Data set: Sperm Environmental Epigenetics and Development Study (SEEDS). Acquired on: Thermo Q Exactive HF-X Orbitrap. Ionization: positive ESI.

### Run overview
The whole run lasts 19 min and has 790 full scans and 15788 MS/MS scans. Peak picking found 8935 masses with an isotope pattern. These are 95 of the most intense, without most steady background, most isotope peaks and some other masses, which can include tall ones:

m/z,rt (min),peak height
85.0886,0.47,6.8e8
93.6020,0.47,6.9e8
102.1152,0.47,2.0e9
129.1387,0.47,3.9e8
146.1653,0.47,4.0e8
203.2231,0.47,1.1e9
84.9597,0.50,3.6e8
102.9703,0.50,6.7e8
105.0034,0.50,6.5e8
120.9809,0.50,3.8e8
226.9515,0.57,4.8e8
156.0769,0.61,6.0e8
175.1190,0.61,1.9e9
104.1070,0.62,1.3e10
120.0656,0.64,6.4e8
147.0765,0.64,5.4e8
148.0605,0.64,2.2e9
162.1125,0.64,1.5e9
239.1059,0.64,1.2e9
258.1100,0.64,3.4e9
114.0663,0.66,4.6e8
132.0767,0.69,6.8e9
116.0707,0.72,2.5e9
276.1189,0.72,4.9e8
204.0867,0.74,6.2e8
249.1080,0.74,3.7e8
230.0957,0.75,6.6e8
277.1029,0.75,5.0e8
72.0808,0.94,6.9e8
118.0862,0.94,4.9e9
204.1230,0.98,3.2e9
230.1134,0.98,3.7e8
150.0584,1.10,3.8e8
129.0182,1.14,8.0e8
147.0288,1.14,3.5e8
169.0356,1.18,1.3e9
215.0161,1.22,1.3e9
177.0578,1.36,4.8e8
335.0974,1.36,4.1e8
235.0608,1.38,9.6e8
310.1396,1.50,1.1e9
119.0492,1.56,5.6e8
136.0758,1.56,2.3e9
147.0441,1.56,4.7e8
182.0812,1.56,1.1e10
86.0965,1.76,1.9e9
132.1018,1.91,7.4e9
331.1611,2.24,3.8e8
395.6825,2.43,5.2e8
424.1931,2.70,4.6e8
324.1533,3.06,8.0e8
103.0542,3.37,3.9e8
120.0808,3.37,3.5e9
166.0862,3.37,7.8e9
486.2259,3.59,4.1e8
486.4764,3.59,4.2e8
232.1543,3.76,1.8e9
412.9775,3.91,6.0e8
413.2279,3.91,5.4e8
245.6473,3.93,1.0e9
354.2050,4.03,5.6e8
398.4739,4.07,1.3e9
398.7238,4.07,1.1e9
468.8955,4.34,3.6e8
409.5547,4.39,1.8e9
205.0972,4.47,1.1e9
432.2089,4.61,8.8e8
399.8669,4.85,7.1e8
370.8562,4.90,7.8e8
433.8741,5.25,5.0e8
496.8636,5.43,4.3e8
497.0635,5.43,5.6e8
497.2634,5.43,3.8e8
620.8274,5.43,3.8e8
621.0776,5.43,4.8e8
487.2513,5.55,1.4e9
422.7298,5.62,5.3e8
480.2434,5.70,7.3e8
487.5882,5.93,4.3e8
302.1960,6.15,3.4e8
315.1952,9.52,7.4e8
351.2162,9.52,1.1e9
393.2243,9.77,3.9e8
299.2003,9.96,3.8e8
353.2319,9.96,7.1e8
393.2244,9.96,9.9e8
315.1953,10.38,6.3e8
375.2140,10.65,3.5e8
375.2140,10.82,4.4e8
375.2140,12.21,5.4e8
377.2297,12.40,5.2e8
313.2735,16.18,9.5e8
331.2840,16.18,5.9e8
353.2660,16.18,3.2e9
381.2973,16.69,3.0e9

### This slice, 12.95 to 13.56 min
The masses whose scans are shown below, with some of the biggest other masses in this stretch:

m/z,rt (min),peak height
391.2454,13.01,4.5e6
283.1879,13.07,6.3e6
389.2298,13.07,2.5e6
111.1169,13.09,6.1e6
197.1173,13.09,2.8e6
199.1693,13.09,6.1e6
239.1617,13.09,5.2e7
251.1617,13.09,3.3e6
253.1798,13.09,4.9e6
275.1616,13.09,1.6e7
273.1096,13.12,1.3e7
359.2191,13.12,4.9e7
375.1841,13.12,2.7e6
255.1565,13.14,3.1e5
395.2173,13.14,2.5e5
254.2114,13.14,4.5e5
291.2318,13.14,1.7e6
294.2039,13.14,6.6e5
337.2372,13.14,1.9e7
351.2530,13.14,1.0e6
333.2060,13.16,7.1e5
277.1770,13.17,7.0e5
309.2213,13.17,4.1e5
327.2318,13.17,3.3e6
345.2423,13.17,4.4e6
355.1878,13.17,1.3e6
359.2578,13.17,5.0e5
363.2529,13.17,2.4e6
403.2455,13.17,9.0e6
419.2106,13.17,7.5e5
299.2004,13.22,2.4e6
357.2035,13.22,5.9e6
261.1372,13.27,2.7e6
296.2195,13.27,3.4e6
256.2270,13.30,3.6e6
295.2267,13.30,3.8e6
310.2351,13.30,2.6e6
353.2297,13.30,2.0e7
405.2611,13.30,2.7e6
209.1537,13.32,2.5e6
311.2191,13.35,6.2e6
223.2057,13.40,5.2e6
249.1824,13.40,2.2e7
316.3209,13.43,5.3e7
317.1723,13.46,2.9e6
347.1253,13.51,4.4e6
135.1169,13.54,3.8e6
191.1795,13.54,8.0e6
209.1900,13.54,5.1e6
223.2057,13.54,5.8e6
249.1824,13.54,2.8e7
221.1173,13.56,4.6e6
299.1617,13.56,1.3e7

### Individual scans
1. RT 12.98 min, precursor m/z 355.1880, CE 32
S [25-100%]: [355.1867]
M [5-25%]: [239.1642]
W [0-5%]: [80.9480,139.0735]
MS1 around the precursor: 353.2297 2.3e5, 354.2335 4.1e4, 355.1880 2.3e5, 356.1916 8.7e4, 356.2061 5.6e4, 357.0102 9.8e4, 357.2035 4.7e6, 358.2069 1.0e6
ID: Tentative composition C20H28NaO4+. (p = 0.53).
Annotated peaks: 355.1867 = C20H28NaO4+ (precursor) | 239.1642 = C14H23O3+ (loss of C6H5NaO) | 139.0735 = C6H12NaO2+

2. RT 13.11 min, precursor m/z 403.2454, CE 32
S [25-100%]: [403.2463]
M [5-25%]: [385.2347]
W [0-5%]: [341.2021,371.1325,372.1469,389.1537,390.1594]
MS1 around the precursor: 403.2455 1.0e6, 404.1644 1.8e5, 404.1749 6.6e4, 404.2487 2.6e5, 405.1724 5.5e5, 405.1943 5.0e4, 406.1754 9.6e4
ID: C22H36NaO5+; most likely C22H36O5 as [M+Na]+. No structure assigned. (p = 0.96). Likely class: Fatty Acyls.
Annotated peaks: 403.2463 = C22H36NaO5+ (precursor) | 385.2347 = C22H34NaO4+ (loss of H2O)

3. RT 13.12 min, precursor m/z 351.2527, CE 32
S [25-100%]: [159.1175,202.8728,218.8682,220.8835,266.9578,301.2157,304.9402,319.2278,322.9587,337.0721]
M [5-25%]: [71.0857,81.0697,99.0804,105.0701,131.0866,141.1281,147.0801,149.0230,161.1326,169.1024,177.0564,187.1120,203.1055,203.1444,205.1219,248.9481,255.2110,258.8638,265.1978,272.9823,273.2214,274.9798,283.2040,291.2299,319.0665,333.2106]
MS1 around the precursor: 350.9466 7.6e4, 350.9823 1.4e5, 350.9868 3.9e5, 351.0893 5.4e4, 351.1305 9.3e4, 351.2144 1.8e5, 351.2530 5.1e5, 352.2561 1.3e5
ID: Composition C21H35O4+; not identified further. A better scan would help confirm this. The spectrum may be mixed.

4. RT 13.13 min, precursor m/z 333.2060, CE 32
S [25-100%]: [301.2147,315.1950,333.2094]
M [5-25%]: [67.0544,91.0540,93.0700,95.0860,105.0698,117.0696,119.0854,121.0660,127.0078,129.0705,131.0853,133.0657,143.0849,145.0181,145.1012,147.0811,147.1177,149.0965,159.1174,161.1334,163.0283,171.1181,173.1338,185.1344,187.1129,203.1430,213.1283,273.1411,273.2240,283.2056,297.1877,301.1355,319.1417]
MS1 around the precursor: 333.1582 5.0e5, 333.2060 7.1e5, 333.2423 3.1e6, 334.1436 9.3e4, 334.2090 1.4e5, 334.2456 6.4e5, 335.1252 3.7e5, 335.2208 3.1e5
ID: Composition C20H29O4+; not identified further. The spectrum may be mixed.

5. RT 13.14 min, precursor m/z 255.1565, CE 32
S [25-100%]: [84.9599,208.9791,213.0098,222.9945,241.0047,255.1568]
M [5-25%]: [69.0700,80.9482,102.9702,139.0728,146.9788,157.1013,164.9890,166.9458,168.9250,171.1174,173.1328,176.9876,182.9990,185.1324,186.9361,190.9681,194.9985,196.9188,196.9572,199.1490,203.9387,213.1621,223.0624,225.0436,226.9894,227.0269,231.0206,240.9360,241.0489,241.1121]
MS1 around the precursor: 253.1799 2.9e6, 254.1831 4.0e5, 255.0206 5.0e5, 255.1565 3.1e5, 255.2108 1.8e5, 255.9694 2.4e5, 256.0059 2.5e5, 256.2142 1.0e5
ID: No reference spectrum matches. Formula: undetermined. By mass alone: 69.0700 C5H9+. The spectrum may be mixed.

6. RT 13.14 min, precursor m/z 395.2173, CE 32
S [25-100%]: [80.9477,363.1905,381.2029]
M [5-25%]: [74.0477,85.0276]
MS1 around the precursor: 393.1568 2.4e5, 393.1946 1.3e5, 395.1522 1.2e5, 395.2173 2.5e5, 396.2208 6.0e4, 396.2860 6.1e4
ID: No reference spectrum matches. Tentative formulas, best first: C20H31N2O6+ 0.47. Neutral losses: CH4O to 363.1905.

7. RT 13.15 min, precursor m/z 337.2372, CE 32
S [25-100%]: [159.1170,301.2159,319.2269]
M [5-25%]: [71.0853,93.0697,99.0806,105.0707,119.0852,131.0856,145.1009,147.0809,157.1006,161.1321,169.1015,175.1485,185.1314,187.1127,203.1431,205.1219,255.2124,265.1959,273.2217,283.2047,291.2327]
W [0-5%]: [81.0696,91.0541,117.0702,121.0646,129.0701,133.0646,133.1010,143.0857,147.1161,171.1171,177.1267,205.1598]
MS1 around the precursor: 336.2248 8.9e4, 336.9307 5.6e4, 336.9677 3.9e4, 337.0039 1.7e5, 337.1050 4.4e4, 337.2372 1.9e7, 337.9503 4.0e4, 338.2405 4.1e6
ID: Tentative: PGB1 (C20H32O4, [M+H]+), C(CCCCCC(=O)O)C1=C(C=CC(O)CCCCC)CCC1=O, or a close isomer.
Annotated peaks: 319.2269 = C20H31O3+ (loss of H2O) | 301.2159 = C20H29O2+ (loss of 2 H2O) | 291.2327 = C19H31O2+ (loss of CH2O2) | 273.2217 = C19H29O+ (loss of CH2O2 + H2O) | 265.1959 = C20H25+ | 205.1219 = C13H17O2+ (loss of C7H16O2) | 203.1431 = C14H19O+ (loss of C6H14O3) | 177.1267 = C12H17O+ (loss of C8H16O3) | 175.1485 = C13H19+ (loss of C7H14O4) | 171.1171 = C13H15+ | 169.1015 = C13H13+ | 161.1321 = C12H17+ (loss of C8H16O4) | 159.1170 = C12H15+ (loss of C8H18O4) | 157.1006 = C12H13+ | 147.0809 = C10H11O+ (loss of C10H22O3) | 145.1009 = C11H13+ (loss of C9H20O4) | 143.0857 = C11H11+ | 133.0646 = C9H9O+ | 131.0856 = C10H11+ | 129.0701 = C10H9+ | 121.0646 = C8H9O+ | 117.0702 = C9H9+ | 105.0707 = C8H9+ | 99.0806 = C6H11O+ | 93.0697 = C7H9+ | 91.0541 = C7H7+ | 81.0696 = C6H9+ | 71.0853 = C5H11+

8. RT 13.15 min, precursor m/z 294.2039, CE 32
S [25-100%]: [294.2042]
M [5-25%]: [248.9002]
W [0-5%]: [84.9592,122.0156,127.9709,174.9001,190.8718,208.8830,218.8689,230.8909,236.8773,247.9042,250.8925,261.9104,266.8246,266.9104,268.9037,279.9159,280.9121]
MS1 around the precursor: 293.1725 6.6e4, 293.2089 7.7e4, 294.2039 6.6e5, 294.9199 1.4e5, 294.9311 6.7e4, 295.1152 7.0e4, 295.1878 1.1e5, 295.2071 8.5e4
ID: Likely inorganic or metal-containing ion. (p = 0.80)

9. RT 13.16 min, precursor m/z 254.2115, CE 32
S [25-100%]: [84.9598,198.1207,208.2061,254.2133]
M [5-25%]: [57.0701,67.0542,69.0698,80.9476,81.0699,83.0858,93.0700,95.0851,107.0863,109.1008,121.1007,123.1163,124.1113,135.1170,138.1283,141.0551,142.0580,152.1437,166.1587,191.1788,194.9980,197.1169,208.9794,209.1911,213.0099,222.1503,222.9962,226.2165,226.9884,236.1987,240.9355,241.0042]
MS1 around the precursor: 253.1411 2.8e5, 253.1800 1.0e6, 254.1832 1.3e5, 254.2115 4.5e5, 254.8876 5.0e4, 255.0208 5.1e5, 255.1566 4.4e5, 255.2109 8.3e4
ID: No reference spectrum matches. Formula: undetermined. Neutral losses: CO to 226.2165, CH3NO to 209.1911, CH2O2 to 208.2061. By mass alone: 166.1587 C11H20N+, 152.1437 C10H18N+, 138.1283 C9H16N+, 135.1170 C10H15+, 109.1008 C8H13+, 95.0851 C7H11+, 93.0700 C7H9+, 83.0858 C6H11+, 81.0699 C6H9+, 69.0698 C5H9+, 67.0542 C5H7+, 57.0701 C4H9+.

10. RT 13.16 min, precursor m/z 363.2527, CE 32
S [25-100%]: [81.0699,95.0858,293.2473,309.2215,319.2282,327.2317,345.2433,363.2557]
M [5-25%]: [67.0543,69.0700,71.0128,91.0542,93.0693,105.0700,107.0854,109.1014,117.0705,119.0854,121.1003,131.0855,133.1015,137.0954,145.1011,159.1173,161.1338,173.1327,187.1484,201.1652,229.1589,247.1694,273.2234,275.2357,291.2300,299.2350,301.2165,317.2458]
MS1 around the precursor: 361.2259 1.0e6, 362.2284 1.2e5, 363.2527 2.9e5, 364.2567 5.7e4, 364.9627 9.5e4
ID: Composition C22H35O4+; not identified further. (p = 1.00).
Annotated peaks: 363.2557 = C22H35O4+ (precursor) | 345.2433 = C22H33O3+ (loss of H2O) | 327.2317 = C22H31O2+ (loss of 2 H2O) | 309.2215 = C22H29O+ (loss of 3 H2O) | 301.2165 = C20H29O2+ (loss of C2H6O2) | 293.2473 = C19H33O2+ (loss of C3H2O2) | 247.1694 = C16H23O2+ (loss of C6H12O2) | 229.1589 = C16H21O+ (loss of C6H14O3) | 187.1484 = C14H19+ (loss of C8H16O4) | 173.1327 = C13H17+ (loss of C9H18O4) | 159.1173 = C12H15+ | 145.1011 = C11H13+ | 137.0954 = C9H13O+ | 133.1015 = C10H13+ | 131.0855 = C10H11+ | 121.1003 = C9H13+ | 119.0854 = C9H11+ | 117.0705 = C9H9+ | 109.1014 = C8H13+ | 107.0854 = C8H11+ | 105.0700 = C8H9+ | 95.0858 = C7H11+ | 93.0693 = C7H9+ | 91.0542 = C7H7+ | 81.0699 = C6H9+ | 71.0128 = C3H3O2+ | 69.0700 = C5H9+ | 67.0543 = C5H7+

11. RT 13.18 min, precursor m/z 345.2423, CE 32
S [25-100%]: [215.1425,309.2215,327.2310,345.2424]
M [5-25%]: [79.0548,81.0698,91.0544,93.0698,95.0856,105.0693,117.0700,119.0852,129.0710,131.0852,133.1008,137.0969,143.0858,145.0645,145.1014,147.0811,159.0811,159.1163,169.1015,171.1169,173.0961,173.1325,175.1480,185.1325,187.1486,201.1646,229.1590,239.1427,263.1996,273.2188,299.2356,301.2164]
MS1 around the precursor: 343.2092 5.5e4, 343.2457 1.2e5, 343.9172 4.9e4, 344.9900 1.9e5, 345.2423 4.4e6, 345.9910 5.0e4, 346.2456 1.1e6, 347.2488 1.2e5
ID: Appears at about the same time as scan 10, which has this ion among its fragments, so it may be a piece formed before the scan. From this scan alone: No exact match. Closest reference: Prostaglandin E2, CCCCCC(O)C=CC1C(O)CC(=O)C1CC=CCCCC(=O)O ([M+H-2H2O]+ 317.2111), shifted by +28.0313 (+C2H4). That gives C22H33O3+. The link is tentative.
Annotated peaks: 345.2424 = C22H33O3+ (precursor) | 327.2310 = C22H31O2+ (loss of H2O) | 309.2215 = C22H29O+ (loss of 2 H2O) | 301.2164 = C20H29O2+ (loss of C2H4O) | 229.1590 = C16H21O+ (loss of C6H12O2) | 215.1425 = C15H19O+ (loss of C7H14O2) | 187.1486 = C14H19+ (loss of C8H14O3) | 185.1325 = C14H17+ (loss of C8H16O3) | 173.1325 = C13H17+ (loss of C9H16O3) | 173.0961 = C12H13O+ (loss of C10H20O2) | 171.1169 = C13H15+ (loss of C9H18O3) | 169.1015 = C13H13+ (loss of C9H20O3) | 159.1163 = C12H15+ (loss of C10H18O3) | 159.0811 = C11H11O+ (loss of C11H22O2) | 145.1014 = C11H13+ | 145.0645 = C10H9O+ | 143.0858 = C11H11+ | 133.1008 = C10H13+ | 131.0852 = C10H11+ | 119.0852 = C9H11+ | 117.0700 = C9H9+ | 105.0693 = C8H9+ | 95.0856 = C7H11+ | 93.0698 = C7H9+ | 91.0544 = C7H7+ | 81.0698 = C6H9+ | 79.0548 = C6H7+

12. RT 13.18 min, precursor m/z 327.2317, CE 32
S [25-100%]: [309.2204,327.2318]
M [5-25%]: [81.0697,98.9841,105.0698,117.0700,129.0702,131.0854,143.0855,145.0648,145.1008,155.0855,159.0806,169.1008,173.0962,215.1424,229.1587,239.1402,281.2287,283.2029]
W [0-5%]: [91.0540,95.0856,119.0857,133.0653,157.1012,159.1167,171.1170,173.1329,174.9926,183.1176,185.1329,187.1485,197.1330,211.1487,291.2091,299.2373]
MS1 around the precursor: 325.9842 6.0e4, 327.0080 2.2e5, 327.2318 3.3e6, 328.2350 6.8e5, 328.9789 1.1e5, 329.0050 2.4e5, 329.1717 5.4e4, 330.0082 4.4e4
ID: Composition C22H31O2+; not identified further. (p = 1.00).
Annotated peaks: 327.2318 = C22H31O2+ (precursor) | 309.2204 = C22H29O+ (loss of H2O) | 299.2373 = C21H31O+ (loss of CO) | 229.1587 = C16H21O+ (loss of C6H10O) | 215.1424 = C15H19O+ (loss of C7H12O) | 211.1487 = C16H19+ (loss of C6H12O2) | 197.1330 = C15H17+ (loss of C7H14O2) | 187.1485 = C14H19+ (loss of C8H12O2) | 185.1329 = C14H17+ (loss of C8H14O2) | 183.1176 = C14H15+ (loss of C8H16O2) | 173.1329 = C13H17+ (loss of C9H14O2) | 173.0962 = C12H13O+ (loss of C10H18O) | 171.1170 = C13H15+ (loss of C9H16O2) | 169.1008 = C13H13+ (loss of C9H18O2) | 159.1167 = C12H15+ (loss of C10H16O2) | 159.0806 = C11H11O+ (loss of C11H20O) | 157.1012 = C12H13+ (loss of C10H18O2) | 155.0855 = C12H11+ (loss of C10H20O2) | 145.1008 = C11H13+ (loss of C11H18O2) | 145.0648 = C10H9O+ (loss of C12H22O) | 143.0855 = C11H11+ (loss of C11H20O2) | 133.0653 = C9H9O+ (loss of C13H22O) | 131.0854 = C10H11+ (loss of C12H20O2) | 129.0702 = C10H9+ (loss of C12H22O2) | 119.0857 = C9H11+ | 117.0700 = C9H9+ | 105.0698 = C8H9+ | 95.0856 = C7H11+ | 91.0540 = C7H7+ | 81.0697 = C6H9+

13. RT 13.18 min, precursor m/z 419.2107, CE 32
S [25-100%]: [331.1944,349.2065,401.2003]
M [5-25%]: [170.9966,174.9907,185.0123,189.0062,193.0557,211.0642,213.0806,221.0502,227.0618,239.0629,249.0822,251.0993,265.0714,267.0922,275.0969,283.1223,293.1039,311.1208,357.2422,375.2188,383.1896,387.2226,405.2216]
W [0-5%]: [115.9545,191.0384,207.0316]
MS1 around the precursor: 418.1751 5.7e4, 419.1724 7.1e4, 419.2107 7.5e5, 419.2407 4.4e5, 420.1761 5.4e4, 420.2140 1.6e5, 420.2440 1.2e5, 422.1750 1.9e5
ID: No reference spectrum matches. Tentative formulas, best first: C21H31N4O3S+ 0.25. Neutral losses: H2O to 401.2003, 2 H2O to 383.1896.

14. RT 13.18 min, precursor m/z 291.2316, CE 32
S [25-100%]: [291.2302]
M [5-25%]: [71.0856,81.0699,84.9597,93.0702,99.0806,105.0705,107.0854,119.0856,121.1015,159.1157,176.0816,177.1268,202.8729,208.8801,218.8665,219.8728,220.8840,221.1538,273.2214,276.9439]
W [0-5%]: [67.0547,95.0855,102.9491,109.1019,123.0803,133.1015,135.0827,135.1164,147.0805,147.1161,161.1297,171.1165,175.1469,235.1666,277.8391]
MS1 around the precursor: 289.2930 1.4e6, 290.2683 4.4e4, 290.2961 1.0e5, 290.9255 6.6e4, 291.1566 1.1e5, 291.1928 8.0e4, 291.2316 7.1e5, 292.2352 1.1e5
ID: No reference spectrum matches. Formula: undetermined. Neutral losses: H2O to 273.2214. By mass alone: 135.1164 C10H15+, 133.1015 C10H13+, 123.0803 C8H11O+, 121.1015 C9H13+, 119.0856 C9H11+, 107.0854 C8H11+, 105.0705 C8H9+, 99.0806 C6H11O+, 95.0855 C7H11+, 93.0702 C7H9+, 81.0699 C6H9+, 71.0856 C5H11+, 67.0547 C5H7+.

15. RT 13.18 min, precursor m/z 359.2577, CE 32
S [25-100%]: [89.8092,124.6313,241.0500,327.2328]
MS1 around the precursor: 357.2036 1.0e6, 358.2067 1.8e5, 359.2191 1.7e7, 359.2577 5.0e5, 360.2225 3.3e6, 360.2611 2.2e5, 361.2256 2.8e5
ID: Composition C23H35O3+; not identified further. A better scan would help confirm this. The spectrum may be mixed.

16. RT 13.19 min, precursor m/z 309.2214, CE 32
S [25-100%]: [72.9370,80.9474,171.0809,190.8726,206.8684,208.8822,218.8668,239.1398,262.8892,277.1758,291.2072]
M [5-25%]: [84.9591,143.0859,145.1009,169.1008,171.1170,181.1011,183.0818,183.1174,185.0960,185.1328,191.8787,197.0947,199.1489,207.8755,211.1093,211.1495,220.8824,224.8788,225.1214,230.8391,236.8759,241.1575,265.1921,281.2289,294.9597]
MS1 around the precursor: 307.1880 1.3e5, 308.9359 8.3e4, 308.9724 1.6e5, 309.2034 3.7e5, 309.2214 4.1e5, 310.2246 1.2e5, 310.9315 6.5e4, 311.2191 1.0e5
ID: Appears at about the same time as scan 10, whose fragments include this mass, so it may be a piece formed before the scan. Going by this scan only: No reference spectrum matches. Formula: undetermined. By mass alone: 171.1170 C13H15+, 169.1008 C13H13+, 145.1009 C11H13+, 143.0859 C11H11+. The spectrum may be mixed.

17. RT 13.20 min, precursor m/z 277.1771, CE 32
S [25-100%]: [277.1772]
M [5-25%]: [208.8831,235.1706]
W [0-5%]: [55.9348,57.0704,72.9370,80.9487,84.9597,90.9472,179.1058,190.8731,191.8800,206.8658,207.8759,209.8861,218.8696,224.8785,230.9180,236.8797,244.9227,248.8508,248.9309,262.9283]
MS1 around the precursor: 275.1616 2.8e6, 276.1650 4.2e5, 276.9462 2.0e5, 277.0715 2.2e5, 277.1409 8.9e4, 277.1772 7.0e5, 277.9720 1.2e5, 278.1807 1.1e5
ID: Likely inorganic or metal-containing ion. (p = 0.80)

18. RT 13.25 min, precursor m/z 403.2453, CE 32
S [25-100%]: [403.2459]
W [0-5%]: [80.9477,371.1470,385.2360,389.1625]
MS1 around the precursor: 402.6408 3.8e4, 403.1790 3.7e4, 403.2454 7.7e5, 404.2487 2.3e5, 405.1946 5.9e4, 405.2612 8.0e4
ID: Tentative composition C22H36NaO5+.

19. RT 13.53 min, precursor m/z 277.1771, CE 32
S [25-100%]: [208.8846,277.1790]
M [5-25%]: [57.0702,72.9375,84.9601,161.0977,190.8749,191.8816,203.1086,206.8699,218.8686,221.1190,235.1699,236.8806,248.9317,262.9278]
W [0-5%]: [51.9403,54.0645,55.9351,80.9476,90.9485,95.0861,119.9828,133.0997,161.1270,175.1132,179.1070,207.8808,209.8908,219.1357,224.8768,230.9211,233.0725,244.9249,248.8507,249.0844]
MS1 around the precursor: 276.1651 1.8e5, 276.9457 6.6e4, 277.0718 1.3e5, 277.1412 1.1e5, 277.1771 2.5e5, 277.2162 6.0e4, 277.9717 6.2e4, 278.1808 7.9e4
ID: Tentative composition C15H26NaO3+. This ion alone may not settle the call. The spectrum may be mixed.

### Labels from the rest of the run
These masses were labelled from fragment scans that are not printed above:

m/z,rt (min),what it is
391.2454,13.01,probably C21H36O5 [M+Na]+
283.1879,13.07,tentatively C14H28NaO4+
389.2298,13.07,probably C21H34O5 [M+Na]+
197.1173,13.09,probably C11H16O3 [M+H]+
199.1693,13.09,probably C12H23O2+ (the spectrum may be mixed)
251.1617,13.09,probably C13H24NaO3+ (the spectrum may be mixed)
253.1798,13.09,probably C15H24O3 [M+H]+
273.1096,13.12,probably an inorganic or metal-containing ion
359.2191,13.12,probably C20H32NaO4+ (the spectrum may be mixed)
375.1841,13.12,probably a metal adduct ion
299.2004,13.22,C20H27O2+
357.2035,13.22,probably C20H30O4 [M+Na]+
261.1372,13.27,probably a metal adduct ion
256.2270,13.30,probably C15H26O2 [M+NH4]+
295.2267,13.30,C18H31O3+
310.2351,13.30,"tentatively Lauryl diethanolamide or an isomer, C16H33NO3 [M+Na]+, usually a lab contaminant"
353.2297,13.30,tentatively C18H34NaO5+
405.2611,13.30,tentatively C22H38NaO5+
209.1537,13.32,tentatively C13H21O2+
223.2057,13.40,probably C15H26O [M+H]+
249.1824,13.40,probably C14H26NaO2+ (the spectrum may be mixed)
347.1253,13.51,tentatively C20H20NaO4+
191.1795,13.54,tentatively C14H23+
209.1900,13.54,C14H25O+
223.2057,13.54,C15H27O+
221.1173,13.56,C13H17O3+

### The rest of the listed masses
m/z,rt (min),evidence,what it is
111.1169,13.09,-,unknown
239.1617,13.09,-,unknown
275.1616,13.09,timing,probably [M+Na]+ of the molecule that gives 253.1798 (C15H24O3)
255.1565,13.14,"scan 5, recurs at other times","unknown (perhaps background, or a peak's tail)"
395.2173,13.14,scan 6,unknown
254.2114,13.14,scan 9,unknown
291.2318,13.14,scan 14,unknown
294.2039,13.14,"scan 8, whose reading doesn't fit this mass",unknown
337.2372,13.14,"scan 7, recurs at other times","tentatively PGB1 or an isomer, C20H32O4 [M+H]+ (perhaps background, or a peak's tail)"
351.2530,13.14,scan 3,probably C21H35O4+ (the spectrum may be mixed)
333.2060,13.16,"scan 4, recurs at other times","probably C20H29O4+ (the spectrum may be mixed) (perhaps background, or a peak's tail)"
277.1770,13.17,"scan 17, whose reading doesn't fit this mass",unknown
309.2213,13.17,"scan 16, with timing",probably an in-source fragment of the molecule that gives 363.2529 (C22H35O4+)
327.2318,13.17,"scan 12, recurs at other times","C22H31O2+ (perhaps background, or a peak's tail)"
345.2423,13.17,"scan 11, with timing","C22H33O3+, probably an in-source fragment of the molecule that gives 363.2529 (C22H35O4+)"
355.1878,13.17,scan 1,tentatively C20H28NaO4+
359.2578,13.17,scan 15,probably C23H35O3+ (the spectrum may be mixed)
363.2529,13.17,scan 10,C22H35O4+
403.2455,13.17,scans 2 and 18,probably C22H36O5 [M+Na]+
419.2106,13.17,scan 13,unknown
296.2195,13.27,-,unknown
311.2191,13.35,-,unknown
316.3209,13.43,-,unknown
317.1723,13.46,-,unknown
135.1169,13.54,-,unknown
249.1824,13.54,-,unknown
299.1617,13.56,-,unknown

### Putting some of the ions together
- At 13.09 min, 2 masses probably come from one molecule, C15H24O3: 253.1798 [M+H]+ and 275.1616 [M+Na]+.